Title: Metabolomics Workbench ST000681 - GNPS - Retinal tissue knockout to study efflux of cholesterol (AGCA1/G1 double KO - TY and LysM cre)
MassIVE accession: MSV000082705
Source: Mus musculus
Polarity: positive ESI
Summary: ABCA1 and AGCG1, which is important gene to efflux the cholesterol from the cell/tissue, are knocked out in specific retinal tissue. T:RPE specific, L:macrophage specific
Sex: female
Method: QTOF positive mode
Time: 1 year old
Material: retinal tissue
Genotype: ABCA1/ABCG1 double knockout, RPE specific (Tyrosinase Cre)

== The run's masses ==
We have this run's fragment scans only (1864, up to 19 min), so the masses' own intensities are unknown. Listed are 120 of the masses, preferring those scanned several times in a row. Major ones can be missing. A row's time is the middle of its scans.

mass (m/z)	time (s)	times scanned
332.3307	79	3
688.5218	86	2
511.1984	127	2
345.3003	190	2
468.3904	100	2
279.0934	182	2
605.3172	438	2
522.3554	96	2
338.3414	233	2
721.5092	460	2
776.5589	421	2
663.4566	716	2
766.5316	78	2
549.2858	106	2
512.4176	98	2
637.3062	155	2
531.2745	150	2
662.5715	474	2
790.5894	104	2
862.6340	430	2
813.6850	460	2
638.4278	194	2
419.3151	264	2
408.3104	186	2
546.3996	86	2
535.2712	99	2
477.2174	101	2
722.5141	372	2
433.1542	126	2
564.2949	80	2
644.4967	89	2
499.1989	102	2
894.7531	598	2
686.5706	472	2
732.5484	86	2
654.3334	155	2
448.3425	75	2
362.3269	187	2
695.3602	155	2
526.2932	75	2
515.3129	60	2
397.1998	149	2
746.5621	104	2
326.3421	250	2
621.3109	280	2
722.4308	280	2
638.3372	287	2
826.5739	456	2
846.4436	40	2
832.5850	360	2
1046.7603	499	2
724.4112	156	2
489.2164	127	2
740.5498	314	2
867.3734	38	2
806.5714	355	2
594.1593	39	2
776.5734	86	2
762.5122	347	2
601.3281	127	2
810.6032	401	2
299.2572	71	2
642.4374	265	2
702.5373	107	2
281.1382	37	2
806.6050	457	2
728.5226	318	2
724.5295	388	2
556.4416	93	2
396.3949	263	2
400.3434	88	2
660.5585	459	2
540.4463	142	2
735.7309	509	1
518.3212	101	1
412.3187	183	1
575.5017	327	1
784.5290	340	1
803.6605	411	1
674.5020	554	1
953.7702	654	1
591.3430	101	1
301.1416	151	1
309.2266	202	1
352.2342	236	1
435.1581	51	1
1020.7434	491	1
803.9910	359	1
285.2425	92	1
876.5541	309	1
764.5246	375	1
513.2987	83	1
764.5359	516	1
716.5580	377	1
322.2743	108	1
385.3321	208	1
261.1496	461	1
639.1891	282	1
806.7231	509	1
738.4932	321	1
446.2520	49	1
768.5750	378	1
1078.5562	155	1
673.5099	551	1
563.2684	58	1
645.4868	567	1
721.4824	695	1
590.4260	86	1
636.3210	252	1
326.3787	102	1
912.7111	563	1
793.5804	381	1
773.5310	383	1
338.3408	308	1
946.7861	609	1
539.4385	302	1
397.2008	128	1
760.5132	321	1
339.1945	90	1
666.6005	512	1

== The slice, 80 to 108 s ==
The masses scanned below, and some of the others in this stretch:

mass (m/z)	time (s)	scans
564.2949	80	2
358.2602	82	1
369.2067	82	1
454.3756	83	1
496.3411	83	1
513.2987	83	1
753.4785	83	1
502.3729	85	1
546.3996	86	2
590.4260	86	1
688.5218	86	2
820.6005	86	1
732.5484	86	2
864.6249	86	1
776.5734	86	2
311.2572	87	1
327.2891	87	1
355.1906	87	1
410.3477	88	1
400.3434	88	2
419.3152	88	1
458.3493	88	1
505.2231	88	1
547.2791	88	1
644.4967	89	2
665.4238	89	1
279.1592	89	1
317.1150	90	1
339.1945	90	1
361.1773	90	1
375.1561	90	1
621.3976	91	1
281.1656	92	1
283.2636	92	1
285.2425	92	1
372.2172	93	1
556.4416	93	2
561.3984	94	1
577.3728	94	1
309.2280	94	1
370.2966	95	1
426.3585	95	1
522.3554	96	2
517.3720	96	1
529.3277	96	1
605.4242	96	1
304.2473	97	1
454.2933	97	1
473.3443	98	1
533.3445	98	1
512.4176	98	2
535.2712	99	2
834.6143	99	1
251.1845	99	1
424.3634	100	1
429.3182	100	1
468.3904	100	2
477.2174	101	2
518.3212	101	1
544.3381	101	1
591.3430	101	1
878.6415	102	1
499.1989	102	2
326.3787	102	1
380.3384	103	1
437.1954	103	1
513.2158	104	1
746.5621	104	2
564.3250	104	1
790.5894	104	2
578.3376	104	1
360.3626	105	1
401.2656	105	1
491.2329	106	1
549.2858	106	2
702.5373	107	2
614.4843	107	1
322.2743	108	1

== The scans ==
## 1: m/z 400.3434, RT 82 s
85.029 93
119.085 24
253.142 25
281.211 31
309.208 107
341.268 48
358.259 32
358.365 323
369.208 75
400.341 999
Composition C23H46NO4+; not identified further.

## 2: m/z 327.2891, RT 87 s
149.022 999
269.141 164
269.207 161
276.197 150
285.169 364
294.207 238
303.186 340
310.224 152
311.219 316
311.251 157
No confident formula. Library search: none.

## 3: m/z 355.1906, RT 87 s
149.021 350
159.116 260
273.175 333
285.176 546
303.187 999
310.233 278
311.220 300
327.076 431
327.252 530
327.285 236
By mass alone: 159.116 C12H15+. No confident formula. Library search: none.

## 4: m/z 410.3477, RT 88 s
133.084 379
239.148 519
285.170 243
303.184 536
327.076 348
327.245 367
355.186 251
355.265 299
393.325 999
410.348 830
Composition C21H48NO6+; not identified further. A better scan would help confirm this. Some main peaks are unassigned, so the spectrum may be mixed.

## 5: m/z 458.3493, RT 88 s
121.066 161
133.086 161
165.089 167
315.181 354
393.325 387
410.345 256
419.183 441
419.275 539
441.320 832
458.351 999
Mass differences fit NH3 to 441.320, CH4S to 410.345. By mass alone: 133.086 C6H13O3+, 121.066 C8H9O+. Often a marker: 133.086 (polyethylene glycol unit); isomers are possible. No confident formula. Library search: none.

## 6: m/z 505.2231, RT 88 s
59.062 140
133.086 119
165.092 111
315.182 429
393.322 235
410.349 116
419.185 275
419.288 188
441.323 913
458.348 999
By mass alone: 133.086 C6H13O3+. No confident formula. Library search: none.

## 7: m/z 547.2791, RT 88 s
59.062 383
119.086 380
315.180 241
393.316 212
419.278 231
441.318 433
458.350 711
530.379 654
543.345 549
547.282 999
By mass alone: 119.086 C9H11+. No confident formula. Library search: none.

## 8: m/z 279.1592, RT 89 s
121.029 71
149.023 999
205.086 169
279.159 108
[M+H]+ of C16H22O4; a weak lead is Dibutyl phthalate, CCCCOC(=O)c1ccccc1C(=O)OCCCC or something close to it. (p = 0.52). Likely class: Benzene and substituted derivatives.
Structure candidates for C16H22O4 [M+H]+, most likely first: Dibutyl phthalate, CCCCOC(=O)c1ccccc1C(=O)OCCCC, p=0.41 | Octyl hydrogen phthalate, CCCCCCCCOC(=O)c1ccccc1C(=O)O, p=0.10 | Butyl isobutyl phthalate, CCCCOC(=O)c1ccccc1C(=O)OCC(C)C, p=0.08 | something else, p=0.41
Annotated peaks: 121.029 C7H5O2+ | 149.023 C8H5O3+ | 205.086 C12H13O3+ (loss of C4H10O) | 279.159 C16H23O4+ precursor

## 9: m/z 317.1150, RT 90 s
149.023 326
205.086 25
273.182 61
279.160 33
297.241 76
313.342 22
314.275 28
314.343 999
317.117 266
Composition C16H22KO4+; not identified further. Another ion of the same compound would help confirm this. Some main peaks are unassigned, so the spectrum may be mixed.

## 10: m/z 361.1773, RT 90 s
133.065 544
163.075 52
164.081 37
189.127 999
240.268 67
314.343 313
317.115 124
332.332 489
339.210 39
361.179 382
Ion formula probably C22H26NaO3+. Another ion of the same compound would help confirm this. (p = 0.81).
Annotated peaks: 133.065 C9H9O+ | 163.075 C10H11O2+ | 189.127 C13H17O+ | 317.115 C19H18NaO3+ (loss of C3H8) | 361.179 C22H26NaO3+ precursor

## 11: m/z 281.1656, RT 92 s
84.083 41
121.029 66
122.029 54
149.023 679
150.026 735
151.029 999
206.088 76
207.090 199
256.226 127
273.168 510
Ion formula probably C16H23O4+. What was isolated is the M+2 isotope of that ion.

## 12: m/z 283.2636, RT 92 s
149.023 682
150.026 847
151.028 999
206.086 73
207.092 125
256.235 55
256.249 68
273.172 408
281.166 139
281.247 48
Ion formula probably C18H35O2+. A better scan would help confirm this. Some main peaks are unassigned, so the spectrum may be mixed.

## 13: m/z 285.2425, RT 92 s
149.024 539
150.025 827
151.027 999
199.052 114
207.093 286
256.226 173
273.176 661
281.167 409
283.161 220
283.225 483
Ion formula probably C17H33O3+. May be an in-source fragment. Some main peaks are unassigned, so the spectrum may be mixed.

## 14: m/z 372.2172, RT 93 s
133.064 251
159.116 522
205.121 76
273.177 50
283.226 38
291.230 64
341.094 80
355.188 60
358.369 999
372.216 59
Likely formula C22H26O4 ([M+NH4]+, ion C22H30NO4+). Some main peaks are unassigned, so the spectrum may be mixed.

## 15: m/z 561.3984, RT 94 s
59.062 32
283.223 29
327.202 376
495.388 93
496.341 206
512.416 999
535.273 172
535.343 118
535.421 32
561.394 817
Ion formula probably C28H58NaO9+. A better scan would help confirm this.

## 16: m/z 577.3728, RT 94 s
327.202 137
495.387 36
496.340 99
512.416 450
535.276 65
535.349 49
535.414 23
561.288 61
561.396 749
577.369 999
Ion formula probably C28H58KO9+. Another ion of the same compound would help confirm this. Some main peaks are unassigned, so the spectrum may be mixed.

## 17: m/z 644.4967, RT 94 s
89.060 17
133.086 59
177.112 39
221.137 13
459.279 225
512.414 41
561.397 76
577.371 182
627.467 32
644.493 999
Likely formula C32H66O11 ([M+NH4]+, ion C32H70NO11+). (p = 0.95). Likely class: Organooxygen compounds.
Structure candidates for C32H66O11 [M+NH4]+, most likely first: CCCCCCCCCCCCOCCOCCOCCOCCOCCOCCOCCOCCOCCOCCO, p=0.24 | CCCCCCCCCCC(C)OCCOCCOCCOCCOCCOCCOCCOCCOCCOCCO (in silico), p=0.04 | CC(C)CC(C)CC(CC(C)C)OCCOCCOCCOCCOCCOCCOCCOCCOCCOCCO, p=0.03 | something else, p=0.69
Annotated peaks: 89.060 C4H9O2+ | 133.086 C6H13O3+ | 177.112 C8H17O4+ | 221.137 C10H21O5+ | 459.279 C20H43O11+ | 627.467 C32H67O11+ (loss of NH3) | 644.493 C32H70NO11+ precursor

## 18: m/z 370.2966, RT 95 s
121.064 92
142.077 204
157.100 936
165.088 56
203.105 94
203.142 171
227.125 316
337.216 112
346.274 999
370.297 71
Composition C21H40NO4+; not identified further. A better scan would help confirm this. Some main peaks are unassigned, so the spectrum may be mixed.

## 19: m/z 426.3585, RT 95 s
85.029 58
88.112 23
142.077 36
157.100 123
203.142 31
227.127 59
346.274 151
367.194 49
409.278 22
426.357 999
Ion formula probably C25H48NO4+. (p = 0.80). Likely class: Fatty Acyls.
Annotated peaks: 85.029 C4H5O2+ | 88.112 C5H14N+ | 142.077 C11H10+• | 157.100 C12H13+ | 203.142 C14H19O+ | 227.127 C12H19O4+ | 346.274 C22H36NO2+ | 426.357 C25H48NO4+ precursor

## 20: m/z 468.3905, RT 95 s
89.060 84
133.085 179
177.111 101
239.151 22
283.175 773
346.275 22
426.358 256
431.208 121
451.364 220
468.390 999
Likely formula C24H50O7 ([M+NH4]+, ion C24H54NO7+). (p = 0.96). Likely class: Organooxygen compounds.
Structure candidates for C24H50O7 [M+NH4]+, most likely first: Hexaethylene glycol monododecyl ether, CCCCCCCCCCCCOCCOCCOCCOCCOCCOCCO, p=0.45 | CCCCCCCCCCC(C)OCCOCCOCCOCCOCCOCCO (in silico), p=0.04 | CCCCCCCC(CCCC)OCCOCCOCCOCCOCCOCCO, p=0.03 | something else, p=0.48
Annotated peaks: 283.175 C12H27O7+ | 451.364 C24H51O7+ (loss of NH3) | 468.390 C24H54NO7+ precursor

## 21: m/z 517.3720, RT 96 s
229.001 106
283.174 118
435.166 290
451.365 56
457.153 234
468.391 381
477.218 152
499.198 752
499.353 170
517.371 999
Composition C26H54NaO8+; not identified further. Another ion of the same compound would help confirm this. Some main peaks are unassigned, so the spectrum may be mixed.

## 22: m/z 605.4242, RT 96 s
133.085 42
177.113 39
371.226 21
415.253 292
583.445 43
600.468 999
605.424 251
Composition C30H62NaO10+; not identified further. Another ion of the same compound would help confirm this. Some main peaks are unassigned, so the spectrum may be mixed.

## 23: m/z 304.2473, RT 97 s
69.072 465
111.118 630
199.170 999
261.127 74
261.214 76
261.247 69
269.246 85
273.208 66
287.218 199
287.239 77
Likely 2,2,4-Trimethyl-1,3-pentadienol diisobutyrate, CC(C)C(=O)OCC(C)(C)C(OC(=O)C(C)C)C(C)C (C16H30O4, [M+NH4]+). A better scan would help confirm this. (p = 0.74).
Structure candidates for C16H30O4 [M+NH4]+, most likely first: 2,2,4-Trimethyl-1,3-pentadienol diisobutyrate, CC(C)C(=O)OCC(C)(C)C(OC(=O)C(C)C)C(C)C, p=0.74 | something else, p=0.26
Annotated peaks: 111.118 C8H15+ | 199.170 C12H23O2+

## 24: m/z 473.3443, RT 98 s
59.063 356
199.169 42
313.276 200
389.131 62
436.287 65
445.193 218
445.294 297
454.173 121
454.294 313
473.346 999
Appears at about the same time as scan 20, and the two masses fit one molecule, C24H50O7, as [M+NH4]+ there and [M+Na]+ here. So this ion is probably C24H50NaO7+.

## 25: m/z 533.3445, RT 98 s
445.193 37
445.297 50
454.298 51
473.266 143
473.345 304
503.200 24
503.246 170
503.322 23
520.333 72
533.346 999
Ion formula probably C26H54KO8+. Another ion of the same compound would help confirm this.

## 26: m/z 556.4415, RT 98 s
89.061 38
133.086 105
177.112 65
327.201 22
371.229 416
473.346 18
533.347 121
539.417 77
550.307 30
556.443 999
[M+NH4]+ of C28H58O9; a weak lead is Octaethylene glycol monododecyl ether, CCCCCCCCCCCCOCCOCCOCCOCCOCCOCCOCCOCCO or something close to it. (p = 0.70). Likely class: Organooxygen compounds.
Annotated peaks: 133.086 C6H13O3+ | 177.112 C8H17O4+ | 327.201 C14H31O8+ | 371.229 C16H35O9+ | 539.417 C28H59O9+ (loss of NH3) | 556.443 C28H62NO9+ precursor

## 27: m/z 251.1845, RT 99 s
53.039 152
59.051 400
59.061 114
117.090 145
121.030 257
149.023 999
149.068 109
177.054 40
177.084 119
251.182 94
By mass alone: 59.061 C2H7N2+, 53.039 C4H5+. No confident formula. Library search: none.

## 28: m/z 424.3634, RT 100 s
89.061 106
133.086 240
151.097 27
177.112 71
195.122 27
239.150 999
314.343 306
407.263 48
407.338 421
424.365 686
Composition C22H50NO6+; not identified further. (p = 0.99). Likely class: Organooxygen compounds.
Annotated peaks: 239.150 C10H23O6+ | 314.343 C20H44NO+ | 407.338 C22H47O6+ (loss of NH3) | 424.365 C22H50NO6+ precursor

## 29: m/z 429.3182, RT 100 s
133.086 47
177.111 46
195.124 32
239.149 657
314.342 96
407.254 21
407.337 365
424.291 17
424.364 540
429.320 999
Ion formula probably C22H46NaO6+. Another ion of the same compound would help confirm this.

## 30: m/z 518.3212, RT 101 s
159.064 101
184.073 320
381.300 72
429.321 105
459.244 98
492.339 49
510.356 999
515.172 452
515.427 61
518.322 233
Ion formula probably C24H50NNaO7P+. A better scan would help confirm this. Some main peaks are unassigned, so the spectrum may be mixed.

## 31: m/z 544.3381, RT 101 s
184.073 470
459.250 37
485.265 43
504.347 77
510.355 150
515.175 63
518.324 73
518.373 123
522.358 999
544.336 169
Composition C26H52NNaO7P+; not identified further. Some main peaks are unassigned, so the spectrum may be mixed.

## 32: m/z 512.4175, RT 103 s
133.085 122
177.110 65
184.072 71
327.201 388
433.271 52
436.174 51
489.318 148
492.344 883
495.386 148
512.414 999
Likely formula C26H54O8 ([M+NH4]+, ion C26H58NO8+).

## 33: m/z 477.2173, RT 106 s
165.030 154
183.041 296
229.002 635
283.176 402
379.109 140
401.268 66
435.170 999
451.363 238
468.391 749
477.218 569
Ion formula probably C22H39O7P2+. A better scan would help confirm this. (p = 0.73).
Annotated peaks: 165.030 C5H10O4P+ | 229.002 C5H11O6P2+ | 379.109 C15H25O7P2+ (loss of C7H14) | 435.170 C19H33O7P2+ (loss of C3H6) | 477.218 C22H39O7P2+ precursor

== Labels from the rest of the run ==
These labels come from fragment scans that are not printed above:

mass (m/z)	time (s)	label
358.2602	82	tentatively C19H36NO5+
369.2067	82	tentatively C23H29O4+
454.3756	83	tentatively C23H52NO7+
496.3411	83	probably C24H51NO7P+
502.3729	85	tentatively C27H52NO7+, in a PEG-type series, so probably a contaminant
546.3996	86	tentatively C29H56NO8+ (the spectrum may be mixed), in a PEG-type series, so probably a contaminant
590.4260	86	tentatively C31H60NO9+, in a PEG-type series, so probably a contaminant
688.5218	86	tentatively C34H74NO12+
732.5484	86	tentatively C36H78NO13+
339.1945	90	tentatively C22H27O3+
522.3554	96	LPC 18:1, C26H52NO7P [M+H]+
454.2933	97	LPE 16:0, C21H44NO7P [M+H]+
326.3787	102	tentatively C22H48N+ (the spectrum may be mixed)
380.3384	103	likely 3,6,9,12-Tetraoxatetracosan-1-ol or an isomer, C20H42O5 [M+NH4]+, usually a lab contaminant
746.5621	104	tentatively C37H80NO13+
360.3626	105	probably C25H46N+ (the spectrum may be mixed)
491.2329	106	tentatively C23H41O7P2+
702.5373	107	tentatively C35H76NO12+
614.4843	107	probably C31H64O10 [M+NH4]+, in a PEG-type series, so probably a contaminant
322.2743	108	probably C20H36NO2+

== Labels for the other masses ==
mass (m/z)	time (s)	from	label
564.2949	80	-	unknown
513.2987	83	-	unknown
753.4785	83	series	probably an ethoxylated polymer, one of a series with steps of C2H4O
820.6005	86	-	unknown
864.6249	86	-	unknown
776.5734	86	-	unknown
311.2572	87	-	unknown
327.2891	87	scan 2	unknown
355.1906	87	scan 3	unknown
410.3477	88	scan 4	probably C21H48NO6+ (the spectrum may be mixed)
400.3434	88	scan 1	probably C23H46NO4+
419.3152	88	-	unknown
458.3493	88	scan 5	unknown
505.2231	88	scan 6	unknown
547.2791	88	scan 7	unknown
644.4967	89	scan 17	probably C32H66O11 [M+NH4]+
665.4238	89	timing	probably [M+K]+ of the molecule that gives 644.4967 (C32H66O11)
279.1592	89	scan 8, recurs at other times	tentatively Dibutyl phthalate or an isomer, C16H22O4 [M+H]+, usually a lab contaminant (perhaps background, or a peak's tail)
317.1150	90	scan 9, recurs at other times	probably C16H22KO4+ (the spectrum may be mixed) (perhaps background, or a peak's tail)
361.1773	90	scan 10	tentatively C22H26NaO3+
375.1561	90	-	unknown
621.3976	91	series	probably an ethoxylated polymer, one of a series with steps of C2H4O
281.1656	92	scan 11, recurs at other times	perhaps an isotope peak of C16H23O4+ (perhaps background, or a peak's tail)
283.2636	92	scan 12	tentatively C18H35O2+ (the spectrum may be mixed)
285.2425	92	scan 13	tentatively C17H33O3+ (the spectrum may be mixed)
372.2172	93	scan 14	probably C22H26O4 [M+NH4]+ (the spectrum may be mixed)
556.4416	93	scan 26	tentatively Octaethylene glycol monododecyl ether or an isomer, C28H58O9 [M+NH4]+, usually a lab contaminant
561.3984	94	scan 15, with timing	probably [M+Na]+ of the molecule that gives 556.4416 (tentatively Octaethylene glycol monododecyl ether or an isomer), usually a lab contaminant
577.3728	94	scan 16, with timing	probably [M+K]+ of the molecule that gives 556.4416 (tentatively Octaethylene glycol monododecyl ether or an isomer), usually a lab contaminant
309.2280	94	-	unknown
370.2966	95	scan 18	probably C21H40NO4+ (the spectrum may be mixed)
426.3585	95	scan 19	tentatively C25H48NO4+
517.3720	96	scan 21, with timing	probably [M+Na]+ of the molecule that gives 512.4176 (C26H54O8), in a PEG-type series, so probably a contaminant
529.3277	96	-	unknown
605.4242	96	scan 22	probably C30H62NaO10+ (the spectrum may be mixed), in a PEG-type series, so probably a contaminant
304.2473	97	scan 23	likely 2,2,4-Trimethyl-1,3-pentadienol diisobutyrate, C16H30O4 [M+NH4]+, usually a lab contaminant
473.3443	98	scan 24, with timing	probably [M+Na]+ of the molecule that gives 468.3904 (C24H50O7), in a PEG-type series, so probably a contaminant
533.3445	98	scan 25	tentatively C26H54KO8+, in a PEG-type series, so probably a contaminant
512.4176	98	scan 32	probably C26H54O8 [M+NH4]+, in a PEG-type series, so probably a contaminant
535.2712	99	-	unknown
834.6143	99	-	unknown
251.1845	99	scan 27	unknown
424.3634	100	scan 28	C22H50NO6+, in a PEG-type series, so probably a contaminant
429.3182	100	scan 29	tentatively C22H46NaO6+, in a PEG-type series, so probably a contaminant
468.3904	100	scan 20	probably C24H50O7 [M+NH4]+, in a PEG-type series, so probably a contaminant
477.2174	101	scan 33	tentatively C22H39O7P2+
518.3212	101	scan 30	tentatively C24H50NNaO7P+ (the spectrum may be mixed)
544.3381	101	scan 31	probably C26H52NNaO7P+ (the spectrum may be mixed)
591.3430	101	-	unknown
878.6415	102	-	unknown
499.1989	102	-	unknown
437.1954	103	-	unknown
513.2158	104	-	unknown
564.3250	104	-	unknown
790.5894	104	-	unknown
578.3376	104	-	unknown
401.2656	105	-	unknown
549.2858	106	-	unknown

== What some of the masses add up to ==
- At 89 s, 2 masses probably come from one molecule, C32H66O11: 644.4967 [M+NH4]+ and 665.4238 [M+K]+.
- At 93 s, 3 masses probably come from one molecule, tentatively Octaethylene glycol monododecyl ether or an isomer (C28H58O9), usually a lab contaminant: 556.4416 [M+NH4]+, 561.3984 [M+Na]+ and 577.3728 [M+K]+.
- At 98 s, 2 masses probably come from one molecule, C26H54O8, in a PEG-type series, so probably a contaminant: 512.4176 [M+NH4]+ and 517.3720 [M+Na]+.
- At 100 s, 2 masses probably come from one molecule, C24H50O7, in a PEG-type series, so probably a contaminant: 468.3904 [M+NH4]+ and 473.3443 [M+Na]+.